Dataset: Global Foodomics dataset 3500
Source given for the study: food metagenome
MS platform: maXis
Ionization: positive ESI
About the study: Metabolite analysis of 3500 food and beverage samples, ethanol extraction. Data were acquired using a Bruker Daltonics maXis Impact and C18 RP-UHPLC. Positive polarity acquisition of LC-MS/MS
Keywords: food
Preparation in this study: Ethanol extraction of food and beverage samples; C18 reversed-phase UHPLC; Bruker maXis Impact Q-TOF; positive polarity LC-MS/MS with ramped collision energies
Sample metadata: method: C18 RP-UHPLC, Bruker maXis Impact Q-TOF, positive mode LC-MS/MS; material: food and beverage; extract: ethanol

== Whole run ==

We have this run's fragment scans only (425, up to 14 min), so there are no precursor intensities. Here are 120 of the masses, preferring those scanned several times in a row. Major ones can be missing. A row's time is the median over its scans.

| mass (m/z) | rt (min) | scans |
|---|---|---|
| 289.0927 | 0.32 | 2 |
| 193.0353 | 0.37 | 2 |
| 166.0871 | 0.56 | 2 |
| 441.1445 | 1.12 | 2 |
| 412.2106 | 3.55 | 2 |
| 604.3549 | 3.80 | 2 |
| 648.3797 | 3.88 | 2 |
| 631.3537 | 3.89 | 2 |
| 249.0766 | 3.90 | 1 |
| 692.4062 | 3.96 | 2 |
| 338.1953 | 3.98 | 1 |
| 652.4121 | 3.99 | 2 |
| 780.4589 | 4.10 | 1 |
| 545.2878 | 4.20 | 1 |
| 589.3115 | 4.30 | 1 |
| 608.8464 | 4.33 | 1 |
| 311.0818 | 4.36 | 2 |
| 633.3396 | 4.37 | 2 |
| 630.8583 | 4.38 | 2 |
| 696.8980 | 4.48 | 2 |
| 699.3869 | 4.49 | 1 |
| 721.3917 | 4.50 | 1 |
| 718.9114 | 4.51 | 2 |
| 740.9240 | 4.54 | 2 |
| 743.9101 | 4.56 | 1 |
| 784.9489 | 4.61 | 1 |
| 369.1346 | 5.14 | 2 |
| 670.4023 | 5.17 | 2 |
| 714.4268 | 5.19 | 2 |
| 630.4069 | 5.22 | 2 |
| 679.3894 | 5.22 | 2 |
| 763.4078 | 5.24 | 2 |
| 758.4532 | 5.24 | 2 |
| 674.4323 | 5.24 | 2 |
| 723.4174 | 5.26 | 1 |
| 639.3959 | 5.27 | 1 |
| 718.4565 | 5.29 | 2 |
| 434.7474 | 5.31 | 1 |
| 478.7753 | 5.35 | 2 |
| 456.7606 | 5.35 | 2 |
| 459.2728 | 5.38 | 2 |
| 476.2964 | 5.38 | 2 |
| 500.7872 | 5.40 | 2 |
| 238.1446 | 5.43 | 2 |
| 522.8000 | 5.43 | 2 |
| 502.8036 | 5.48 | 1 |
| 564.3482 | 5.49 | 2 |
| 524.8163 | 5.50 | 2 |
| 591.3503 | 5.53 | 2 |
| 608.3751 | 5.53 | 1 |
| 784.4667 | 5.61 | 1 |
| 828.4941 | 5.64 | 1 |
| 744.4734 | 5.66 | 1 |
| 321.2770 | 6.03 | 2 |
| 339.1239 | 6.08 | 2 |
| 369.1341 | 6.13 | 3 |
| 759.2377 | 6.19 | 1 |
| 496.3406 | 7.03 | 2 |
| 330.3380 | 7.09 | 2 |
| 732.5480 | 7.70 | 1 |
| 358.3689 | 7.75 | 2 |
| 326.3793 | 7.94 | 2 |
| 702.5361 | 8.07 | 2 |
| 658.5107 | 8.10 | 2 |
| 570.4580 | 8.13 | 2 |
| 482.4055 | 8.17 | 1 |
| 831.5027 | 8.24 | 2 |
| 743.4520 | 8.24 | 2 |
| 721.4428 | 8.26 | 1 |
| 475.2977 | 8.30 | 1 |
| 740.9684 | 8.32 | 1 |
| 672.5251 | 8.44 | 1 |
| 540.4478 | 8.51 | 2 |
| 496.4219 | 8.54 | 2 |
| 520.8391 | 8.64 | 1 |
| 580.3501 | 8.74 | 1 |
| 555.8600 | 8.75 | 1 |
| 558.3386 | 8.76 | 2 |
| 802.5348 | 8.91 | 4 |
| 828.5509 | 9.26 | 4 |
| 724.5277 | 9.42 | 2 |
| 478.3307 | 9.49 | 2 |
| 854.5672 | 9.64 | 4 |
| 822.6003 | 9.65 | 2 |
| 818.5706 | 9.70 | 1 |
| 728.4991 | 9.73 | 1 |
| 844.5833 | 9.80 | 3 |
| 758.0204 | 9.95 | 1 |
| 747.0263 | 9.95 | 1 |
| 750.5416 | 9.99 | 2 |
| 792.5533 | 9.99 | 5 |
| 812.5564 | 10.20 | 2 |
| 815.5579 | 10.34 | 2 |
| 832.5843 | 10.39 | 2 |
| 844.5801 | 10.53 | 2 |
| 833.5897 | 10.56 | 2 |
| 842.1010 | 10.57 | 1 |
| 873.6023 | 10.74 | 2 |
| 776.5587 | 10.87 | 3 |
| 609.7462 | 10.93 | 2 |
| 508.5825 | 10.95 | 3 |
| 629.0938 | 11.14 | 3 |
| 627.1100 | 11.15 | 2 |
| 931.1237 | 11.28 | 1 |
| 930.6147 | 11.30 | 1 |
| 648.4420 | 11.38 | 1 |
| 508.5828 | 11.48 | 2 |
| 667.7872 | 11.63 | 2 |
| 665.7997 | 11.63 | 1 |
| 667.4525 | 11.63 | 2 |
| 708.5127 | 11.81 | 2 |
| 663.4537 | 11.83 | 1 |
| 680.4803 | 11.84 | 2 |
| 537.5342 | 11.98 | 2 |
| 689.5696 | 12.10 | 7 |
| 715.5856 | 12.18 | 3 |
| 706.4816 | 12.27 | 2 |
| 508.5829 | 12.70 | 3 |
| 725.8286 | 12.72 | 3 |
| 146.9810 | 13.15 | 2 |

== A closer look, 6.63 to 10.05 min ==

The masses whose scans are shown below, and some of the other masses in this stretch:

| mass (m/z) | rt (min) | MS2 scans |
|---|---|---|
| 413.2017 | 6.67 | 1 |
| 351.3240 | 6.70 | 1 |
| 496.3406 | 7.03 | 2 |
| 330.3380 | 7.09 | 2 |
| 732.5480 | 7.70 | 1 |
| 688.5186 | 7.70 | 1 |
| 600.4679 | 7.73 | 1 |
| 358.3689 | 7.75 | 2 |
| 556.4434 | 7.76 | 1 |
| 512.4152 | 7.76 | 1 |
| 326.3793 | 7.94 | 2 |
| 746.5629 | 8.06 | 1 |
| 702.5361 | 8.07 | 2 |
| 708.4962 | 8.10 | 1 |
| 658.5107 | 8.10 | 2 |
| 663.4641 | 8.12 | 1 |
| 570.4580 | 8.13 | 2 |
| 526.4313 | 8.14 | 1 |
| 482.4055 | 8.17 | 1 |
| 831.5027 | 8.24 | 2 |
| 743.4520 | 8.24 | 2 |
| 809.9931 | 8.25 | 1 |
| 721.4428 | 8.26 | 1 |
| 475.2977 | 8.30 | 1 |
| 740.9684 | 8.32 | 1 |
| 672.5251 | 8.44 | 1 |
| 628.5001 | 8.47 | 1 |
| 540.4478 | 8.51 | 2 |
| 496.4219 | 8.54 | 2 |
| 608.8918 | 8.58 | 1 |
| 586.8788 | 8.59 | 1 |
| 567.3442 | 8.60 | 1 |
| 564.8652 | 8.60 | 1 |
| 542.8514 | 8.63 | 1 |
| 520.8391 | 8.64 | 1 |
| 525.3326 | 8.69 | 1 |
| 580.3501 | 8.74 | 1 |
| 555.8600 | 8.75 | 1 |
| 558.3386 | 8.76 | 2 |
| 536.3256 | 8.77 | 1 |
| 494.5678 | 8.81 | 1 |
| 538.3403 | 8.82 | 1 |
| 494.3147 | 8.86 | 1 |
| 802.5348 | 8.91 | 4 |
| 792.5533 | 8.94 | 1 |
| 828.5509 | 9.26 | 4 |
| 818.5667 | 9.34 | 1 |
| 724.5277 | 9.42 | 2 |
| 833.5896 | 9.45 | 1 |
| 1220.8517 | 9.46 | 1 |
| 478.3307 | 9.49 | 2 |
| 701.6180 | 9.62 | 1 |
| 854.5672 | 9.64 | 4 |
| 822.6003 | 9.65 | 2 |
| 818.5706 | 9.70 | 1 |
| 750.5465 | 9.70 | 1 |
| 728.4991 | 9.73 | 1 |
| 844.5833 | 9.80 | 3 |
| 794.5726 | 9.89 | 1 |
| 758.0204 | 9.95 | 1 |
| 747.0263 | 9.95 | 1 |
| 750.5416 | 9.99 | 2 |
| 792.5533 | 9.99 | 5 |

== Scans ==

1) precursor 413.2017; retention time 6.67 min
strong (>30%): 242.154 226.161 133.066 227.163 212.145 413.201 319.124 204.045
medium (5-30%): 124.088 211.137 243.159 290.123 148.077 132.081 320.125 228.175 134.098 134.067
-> Small ions: 134.098 C9H12N+, 132.081 C9H10N+. Formula: undetermined. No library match.

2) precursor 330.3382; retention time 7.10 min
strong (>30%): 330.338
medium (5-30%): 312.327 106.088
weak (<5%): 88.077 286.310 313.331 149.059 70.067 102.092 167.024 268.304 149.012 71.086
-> Ion formula C20H44NO2+; adduct and structure open. Class: Fatty Acyls.
Peak formulas, by exact mass:
m/z 312.327 C20H42NO+ loss of H2O
m/z 330.338 precursor

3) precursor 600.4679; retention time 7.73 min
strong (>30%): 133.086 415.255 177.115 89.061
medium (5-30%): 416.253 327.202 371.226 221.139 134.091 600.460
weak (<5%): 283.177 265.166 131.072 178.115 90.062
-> Ion formula C30H66NO10+; adduct and structure open.
Peak formulas, by exact mass:
m/z 89.061 C4H9O2+
m/z 177.115 C11H15NO+•
m/z 221.139 C10H21O5+
m/z 265.166 C12H25O6+
m/z 283.177 C12H27O7+
m/z 327.202 C14H31O8+
m/z 415.255 C18H39O10+ loss of C12H27N
m/z 416.253 C17H38NO10+ loss of C13H28

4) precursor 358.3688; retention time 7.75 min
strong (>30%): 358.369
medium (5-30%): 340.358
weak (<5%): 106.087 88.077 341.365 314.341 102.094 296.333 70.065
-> Ion formula C22H48NO2+; adduct and structure open.
Peak formulas, by exact mass:
m/z 296.333 C20H42N+ loss of C2H6O2
m/z 340.358 C22H46NO+ loss of H2O
m/z 358.369 precursor

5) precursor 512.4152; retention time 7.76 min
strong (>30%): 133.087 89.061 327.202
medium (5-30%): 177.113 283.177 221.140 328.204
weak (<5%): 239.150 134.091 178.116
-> Likely formula C26H54O8 ([M+NH4]+, ion C26H58NO8+). Class: Organooxygen compounds.
Candidates for C26H54O8 [M+NH4]+, with the chance of each:
Dodecylheptaglycol, CCCCCCCCCCCCOCCOCCOCCOCCOCCOCCOCCO, p=0.38
CCCCCCCCCCC(C)OCCOCCOCCOCCOCCOCCOCCO (in silico), p=0.04
CCCCCCCC(CCCC)OCCOCCOCCOCCOCCOCCOCCO, p=0.04
not listed, p=0.54
Peak formulas, by exact mass:
m/z 89.061 C4H9O2+
m/z 177.113 C8H17O4+
m/z 221.140 C10H21O5+
m/z 239.150 C10H23O6+
m/z 283.177 C12H27O7+
m/z 327.202 C14H31O8+ loss of C12H27N

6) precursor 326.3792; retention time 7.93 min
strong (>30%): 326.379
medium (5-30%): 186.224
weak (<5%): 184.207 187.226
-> [M]+ of C22H48N: Didecyl-dimethylammonium, CCCCCCCCCC[N+](C)(C)CCCCCCCCCC, or an isomer much like it.
Peak formulas, by exact mass:
m/z 184.207 C12H26N+ loss of C10H22
m/z 186.224 C12H28N+ loss of C10H20
m/z 326.379 precursor

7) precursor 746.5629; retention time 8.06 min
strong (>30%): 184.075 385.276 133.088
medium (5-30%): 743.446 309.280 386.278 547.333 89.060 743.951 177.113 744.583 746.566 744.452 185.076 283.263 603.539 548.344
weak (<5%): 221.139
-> Small ions: 89.060 C4H9O2+. Formula: undetermined. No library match.

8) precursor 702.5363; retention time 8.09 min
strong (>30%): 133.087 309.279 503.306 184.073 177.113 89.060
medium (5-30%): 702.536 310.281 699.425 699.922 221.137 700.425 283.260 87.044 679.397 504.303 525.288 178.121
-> Small ions: 89.060 C4H9O2+, 87.044 C4H7O2+. Formula: undetermined. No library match.

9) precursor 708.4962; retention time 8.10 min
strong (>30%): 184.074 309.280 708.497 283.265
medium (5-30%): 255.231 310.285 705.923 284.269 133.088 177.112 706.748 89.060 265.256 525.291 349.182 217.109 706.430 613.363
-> ether phosphatidylcholine; PC O-32:6; C40H70NO7P; [M+H]+.
Peak formulas, by exact mass:
m/z 184.074 C5H15NO4P+
m/z 283.265 C18H35O2+
m/z 309.280 C20H37O2+
m/z 349.182 C23H25O3+
m/z 708.497 precursor

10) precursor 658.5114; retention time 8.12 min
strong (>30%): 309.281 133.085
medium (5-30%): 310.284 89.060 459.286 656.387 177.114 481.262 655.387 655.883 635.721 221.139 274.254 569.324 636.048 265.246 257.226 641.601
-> Likely formula C33H68O11 ([M+NH4]+, ion C33H72NO11+). This scan alone may not settle the call.
Candidates for C33H68O11 [M+NH4]+, with the chance of each:
CCCCCCCCCCCC(C)OCCOCCOCCOCCOCCOCCOCCOCCOCCOCCO, p=0.11
C13-Alcohol-10-ethoxylate, CCCCCCCCCCCCCOCCOCCOCCOCCOCCOCCOCCOCCOCCOCCO, p=0.09
not listed, p=0.80
Peak formulas, by exact mass:
m/z 89.060 C4H9O2+
m/z 177.114 C8H17O4+
m/z 221.139 C10H21O5+
m/z 257.226 C19H29+
m/z 274.254 C19H32N+
m/z 309.281 C20H37O2+

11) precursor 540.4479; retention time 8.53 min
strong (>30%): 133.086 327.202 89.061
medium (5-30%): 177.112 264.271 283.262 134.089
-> Tentatively CCCCCCCCCCCCCCOCCOCCOCCOCCOCCOCCOCCO or a related isomer (C28H58O8, [M+NH4]+). Class: Organooxygen compounds.
Peak formulas, by exact mass:
m/z 264.271 C18H34N+
m/z 327.202 C14H31O8+

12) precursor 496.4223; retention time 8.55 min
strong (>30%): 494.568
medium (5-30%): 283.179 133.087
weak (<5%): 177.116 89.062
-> Best ion formula, uncertain: C26H58NO7+. This scan alone may not settle the call. Much of the strong signal is not assigned to this ion.

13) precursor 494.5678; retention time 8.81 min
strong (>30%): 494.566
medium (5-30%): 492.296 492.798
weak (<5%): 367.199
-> Best ion formula, uncertain: C34H72N+.

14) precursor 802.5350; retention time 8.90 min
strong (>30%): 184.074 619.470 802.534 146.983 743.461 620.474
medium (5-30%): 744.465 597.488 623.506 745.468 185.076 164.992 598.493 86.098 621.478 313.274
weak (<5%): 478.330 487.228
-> Neutral losses: C3H9N to 743.461. Small ions: 86.098 C5H12N+. Formula: undetermined. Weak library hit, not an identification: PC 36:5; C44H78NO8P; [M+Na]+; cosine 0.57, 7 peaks. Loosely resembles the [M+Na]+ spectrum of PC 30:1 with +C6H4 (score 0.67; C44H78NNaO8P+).

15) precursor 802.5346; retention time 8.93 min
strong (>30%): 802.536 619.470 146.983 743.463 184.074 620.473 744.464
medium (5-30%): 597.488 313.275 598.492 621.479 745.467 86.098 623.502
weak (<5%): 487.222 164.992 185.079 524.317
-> Likely formula C44H78NO8P ([M+Na]+, ion C44H78NNaO8P+).
Peak formulas, by exact mass:
m/z 86.098 C5H12N+
m/z 146.983 C2H5NaO4P+
m/z 313.275 C19H37O3+
m/z 743.463 C41H69NaO8P+ loss of C3H9N
m/z 802.536 precursor

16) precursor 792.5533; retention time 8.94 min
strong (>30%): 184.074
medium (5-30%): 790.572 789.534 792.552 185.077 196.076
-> Ion formula C45H79NO8P+; adduct and structure open.
Peak formulas, by exact mass:
m/z 184.074 C5H15NO4P+
m/z 196.076 C13H10NO+
m/z 792.552 precursor

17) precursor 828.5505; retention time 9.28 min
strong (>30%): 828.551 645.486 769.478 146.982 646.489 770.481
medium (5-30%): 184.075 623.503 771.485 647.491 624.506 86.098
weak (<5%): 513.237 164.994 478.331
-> Ion formula C46H80NNaO8P+; adduct and structure open.
Peak formulas, by exact mass:
m/z 86.098 C5H12N+
m/z 146.982 C2H5NaO4P+
m/z 164.994 C2H7NaO5P+
m/z 769.478 C43H71NaO8P+ loss of C3H9N
m/z 770.481 C42H70NNaO8P+ loss of C4H10
m/z 828.551 precursor

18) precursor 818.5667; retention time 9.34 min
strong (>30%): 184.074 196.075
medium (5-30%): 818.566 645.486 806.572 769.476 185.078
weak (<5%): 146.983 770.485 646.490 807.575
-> Best ion formula, uncertain: C45H82NNaO8P+. Class: Glycerophospholipids. This ion alone may not settle the call.
Peak formulas, by exact mass:
m/z 146.983 C2H5NaO4P+
m/z 818.566 precursor

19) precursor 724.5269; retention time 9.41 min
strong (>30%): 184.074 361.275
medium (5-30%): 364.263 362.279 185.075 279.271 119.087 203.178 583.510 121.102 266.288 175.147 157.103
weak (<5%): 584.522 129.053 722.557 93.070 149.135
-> Ion formula C41H75NO7P+; adduct and structure open.
Peak formulas, by exact mass:
m/z 93.070 C7H9+
m/z 119.087 C9H11+
m/z 121.102 C9H13+
m/z 184.074 C5H15NO4P+
m/z 279.271 C19H35O+
m/z 361.275 C23H37O3+
m/z 364.263 C18H39NO4P+
m/z 583.510 C39H67O3+ loss of C2H8NO4P
m/z 584.522 C35H71NO3P+ loss of C6H4O4

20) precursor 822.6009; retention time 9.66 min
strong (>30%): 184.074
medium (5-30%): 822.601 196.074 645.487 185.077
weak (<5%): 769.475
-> Best ion formula, uncertain: C47H85NO8P+.
Peak formulas, by exact mass:
m/z 184.074 C5H15NO4P+
m/z 196.074 C6H15NO4P+
m/z 645.487 C36H70O7P+ loss of C11H15NO
m/z 822.601 precursor

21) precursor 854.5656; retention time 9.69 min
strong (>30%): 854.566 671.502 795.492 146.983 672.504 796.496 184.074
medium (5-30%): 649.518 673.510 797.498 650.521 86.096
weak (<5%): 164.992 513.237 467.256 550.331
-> Likely formula C48H82NO8P ([M+Na]+, ion C48H82NNaO8P+).
Peak formulas, by exact mass:
m/z 86.096 C5H12N+
m/z 146.983 C2H5NaO4P+
m/z 164.992 C2H7NaO5P+
m/z 854.566 precursor

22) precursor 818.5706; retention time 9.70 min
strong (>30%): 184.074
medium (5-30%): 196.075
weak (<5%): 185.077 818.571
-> Ion formula C45H82NNaO8P+; adduct and structure open. This ion alone may not settle the call.

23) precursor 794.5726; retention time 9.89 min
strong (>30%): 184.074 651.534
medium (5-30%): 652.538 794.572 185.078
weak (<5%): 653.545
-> Ion formula C45H81NO8P+; adduct and structure open.
Peak formulas, by exact mass:
m/z 184.074 C5H15NO4P+
m/z 794.572 precursor

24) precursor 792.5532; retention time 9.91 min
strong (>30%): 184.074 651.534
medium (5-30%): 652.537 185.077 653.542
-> Ion formula C45H79NO8P+; adduct and structure open. Class: Glycerophospholipids.
Peak formulas, by exact mass:
m/z 184.074 C5H15NO4P+

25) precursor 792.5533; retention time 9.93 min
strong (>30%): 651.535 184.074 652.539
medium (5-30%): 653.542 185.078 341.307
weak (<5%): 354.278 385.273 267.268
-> Ion formula C45H79NO8P+; adduct and structure open. Class: Glycerophospholipids.
Peak formulas, by exact mass:
m/z 184.074 C5H15NO4P+
m/z 341.307 C21H41O3+
m/z 354.278 C17H41NO4P+
m/z 385.273 C18H42O6P+

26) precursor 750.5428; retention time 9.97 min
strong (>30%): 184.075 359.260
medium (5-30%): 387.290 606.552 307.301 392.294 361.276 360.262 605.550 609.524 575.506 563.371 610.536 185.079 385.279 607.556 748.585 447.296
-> Ion formula C43H77NO7P+; adduct and structure open.
Peak formulas, by exact mass:
m/z 184.075 C5H15NO4P+
m/z 307.301 C21H39O+
m/z 359.260 C23H35O3+
m/z 361.276 C23H37O3+
m/z 387.290 C25H39O3+
m/z 392.294 C20H43NO4P+
m/z 575.506 C37H67O4+ loss of C6H10NO3P
m/z 606.552 C38H72NO4+ loss of C5H5O3P
m/z 610.536 C37H73NO3P+ loss of C6H4O4

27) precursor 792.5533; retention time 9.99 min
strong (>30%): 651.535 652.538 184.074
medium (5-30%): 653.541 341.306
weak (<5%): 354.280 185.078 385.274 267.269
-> Ion formula C45H79NO8P+; adduct and structure open.

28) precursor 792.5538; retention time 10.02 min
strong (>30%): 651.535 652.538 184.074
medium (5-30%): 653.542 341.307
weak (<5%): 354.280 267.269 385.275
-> Ion formula C45H79NO8P+; adduct and structure open.

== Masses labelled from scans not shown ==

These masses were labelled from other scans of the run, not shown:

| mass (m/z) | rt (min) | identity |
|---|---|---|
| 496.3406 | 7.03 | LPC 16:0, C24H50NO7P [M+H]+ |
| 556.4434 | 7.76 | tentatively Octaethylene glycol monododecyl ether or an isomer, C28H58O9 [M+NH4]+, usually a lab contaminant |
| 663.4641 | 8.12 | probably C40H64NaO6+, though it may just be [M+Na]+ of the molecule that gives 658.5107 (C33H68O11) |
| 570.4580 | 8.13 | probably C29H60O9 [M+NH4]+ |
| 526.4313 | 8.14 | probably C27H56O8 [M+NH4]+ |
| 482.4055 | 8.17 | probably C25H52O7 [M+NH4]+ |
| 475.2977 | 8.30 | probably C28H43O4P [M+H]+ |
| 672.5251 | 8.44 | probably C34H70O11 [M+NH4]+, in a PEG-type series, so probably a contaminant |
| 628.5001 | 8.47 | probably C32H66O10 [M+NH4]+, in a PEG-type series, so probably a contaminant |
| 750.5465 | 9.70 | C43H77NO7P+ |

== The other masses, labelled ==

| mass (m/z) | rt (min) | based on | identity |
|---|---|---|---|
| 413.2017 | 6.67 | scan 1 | unlabelled |
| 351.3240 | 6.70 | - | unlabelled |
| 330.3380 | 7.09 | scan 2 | C20H44NO2+ |
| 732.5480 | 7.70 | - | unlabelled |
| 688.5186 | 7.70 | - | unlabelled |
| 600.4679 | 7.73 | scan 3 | C30H66NO10+ |
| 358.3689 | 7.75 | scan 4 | C22H48NO2+ |
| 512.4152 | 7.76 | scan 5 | probably C26H54O8 [M+NH4]+ |
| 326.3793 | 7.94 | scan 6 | Didecyl-dimethylammonium or an isomer, C22H48N [M]+, usually a lab contaminant |
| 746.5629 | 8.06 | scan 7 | unlabelled |
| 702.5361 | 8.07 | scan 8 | unlabelled |
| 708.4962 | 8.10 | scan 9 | PC O-32:6, C40H70NO7P [M+H]+ |
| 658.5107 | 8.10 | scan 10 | probably C33H68O11 [M+NH4]+ |
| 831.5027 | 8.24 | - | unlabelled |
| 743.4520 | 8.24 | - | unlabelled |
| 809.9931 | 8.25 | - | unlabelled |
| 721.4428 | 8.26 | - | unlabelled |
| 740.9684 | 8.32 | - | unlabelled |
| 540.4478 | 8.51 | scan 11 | tentatively CCCCCCCCCCCCCCOCCOCCOCCOCCOCCOCCOCCO or an isomer, C28H58O8 [M+NH4]+, usually a lab contaminant |
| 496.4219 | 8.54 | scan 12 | tentatively C26H58NO7+ (the spectrum may be mixed), in a PEG-type series, so probably a contaminant |
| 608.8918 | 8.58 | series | probably a PEG-type polymer or detergent, one of a series 44.026 Da apart in neutral mass |
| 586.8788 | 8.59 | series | probably a PEG-type polymer or detergent, one of a series 44.026 Da apart in neutral mass |
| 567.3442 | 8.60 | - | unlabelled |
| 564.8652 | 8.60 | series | probably a PEG-type polymer or detergent, one of a series 44.026 Da apart in neutral mass |
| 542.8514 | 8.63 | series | probably a PEG-type polymer or detergent, one of a series 44.026 Da apart in neutral mass |
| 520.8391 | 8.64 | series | probably a PEG-type polymer or detergent, one of a series 44.026 Da apart in neutral mass |
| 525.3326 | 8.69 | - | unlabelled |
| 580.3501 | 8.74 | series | probably a PEG-type polymer or detergent, one of a series 44.026 Da apart in neutral mass |
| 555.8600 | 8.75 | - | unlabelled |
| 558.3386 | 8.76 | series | probably a PEG-type polymer or detergent, one of a series 44.026 Da apart in neutral mass |
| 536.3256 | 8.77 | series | probably a PEG-type polymer or detergent, one of a series 44.026 Da apart in neutral mass |
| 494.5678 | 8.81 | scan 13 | tentatively C34H72N+ |
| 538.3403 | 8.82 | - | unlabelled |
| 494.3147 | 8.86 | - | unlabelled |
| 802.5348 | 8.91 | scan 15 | probably C44H78NO8P [M+Na]+ |
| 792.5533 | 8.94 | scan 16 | C45H79NO8P+ |
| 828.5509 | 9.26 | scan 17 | C46H80NNaO8P+ |
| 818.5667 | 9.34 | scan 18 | tentatively C45H82NNaO8P+ |
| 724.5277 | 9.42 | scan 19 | C41H75NO7P+ |
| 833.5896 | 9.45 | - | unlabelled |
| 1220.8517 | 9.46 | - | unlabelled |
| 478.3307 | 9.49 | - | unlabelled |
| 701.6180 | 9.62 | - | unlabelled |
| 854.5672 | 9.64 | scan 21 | probably C48H82NO8P [M+Na]+ |
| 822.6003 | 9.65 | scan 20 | tentatively C47H85NO8P+ |
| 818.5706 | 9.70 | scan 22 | probably C45H82NNaO8P+ |
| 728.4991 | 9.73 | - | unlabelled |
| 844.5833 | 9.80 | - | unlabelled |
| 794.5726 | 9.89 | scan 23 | C45H81NO8P+ |
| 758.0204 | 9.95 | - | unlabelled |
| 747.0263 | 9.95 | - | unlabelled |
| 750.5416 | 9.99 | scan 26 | C43H77NO7P+ |
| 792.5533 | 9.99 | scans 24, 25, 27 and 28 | C45H79NO8P+ |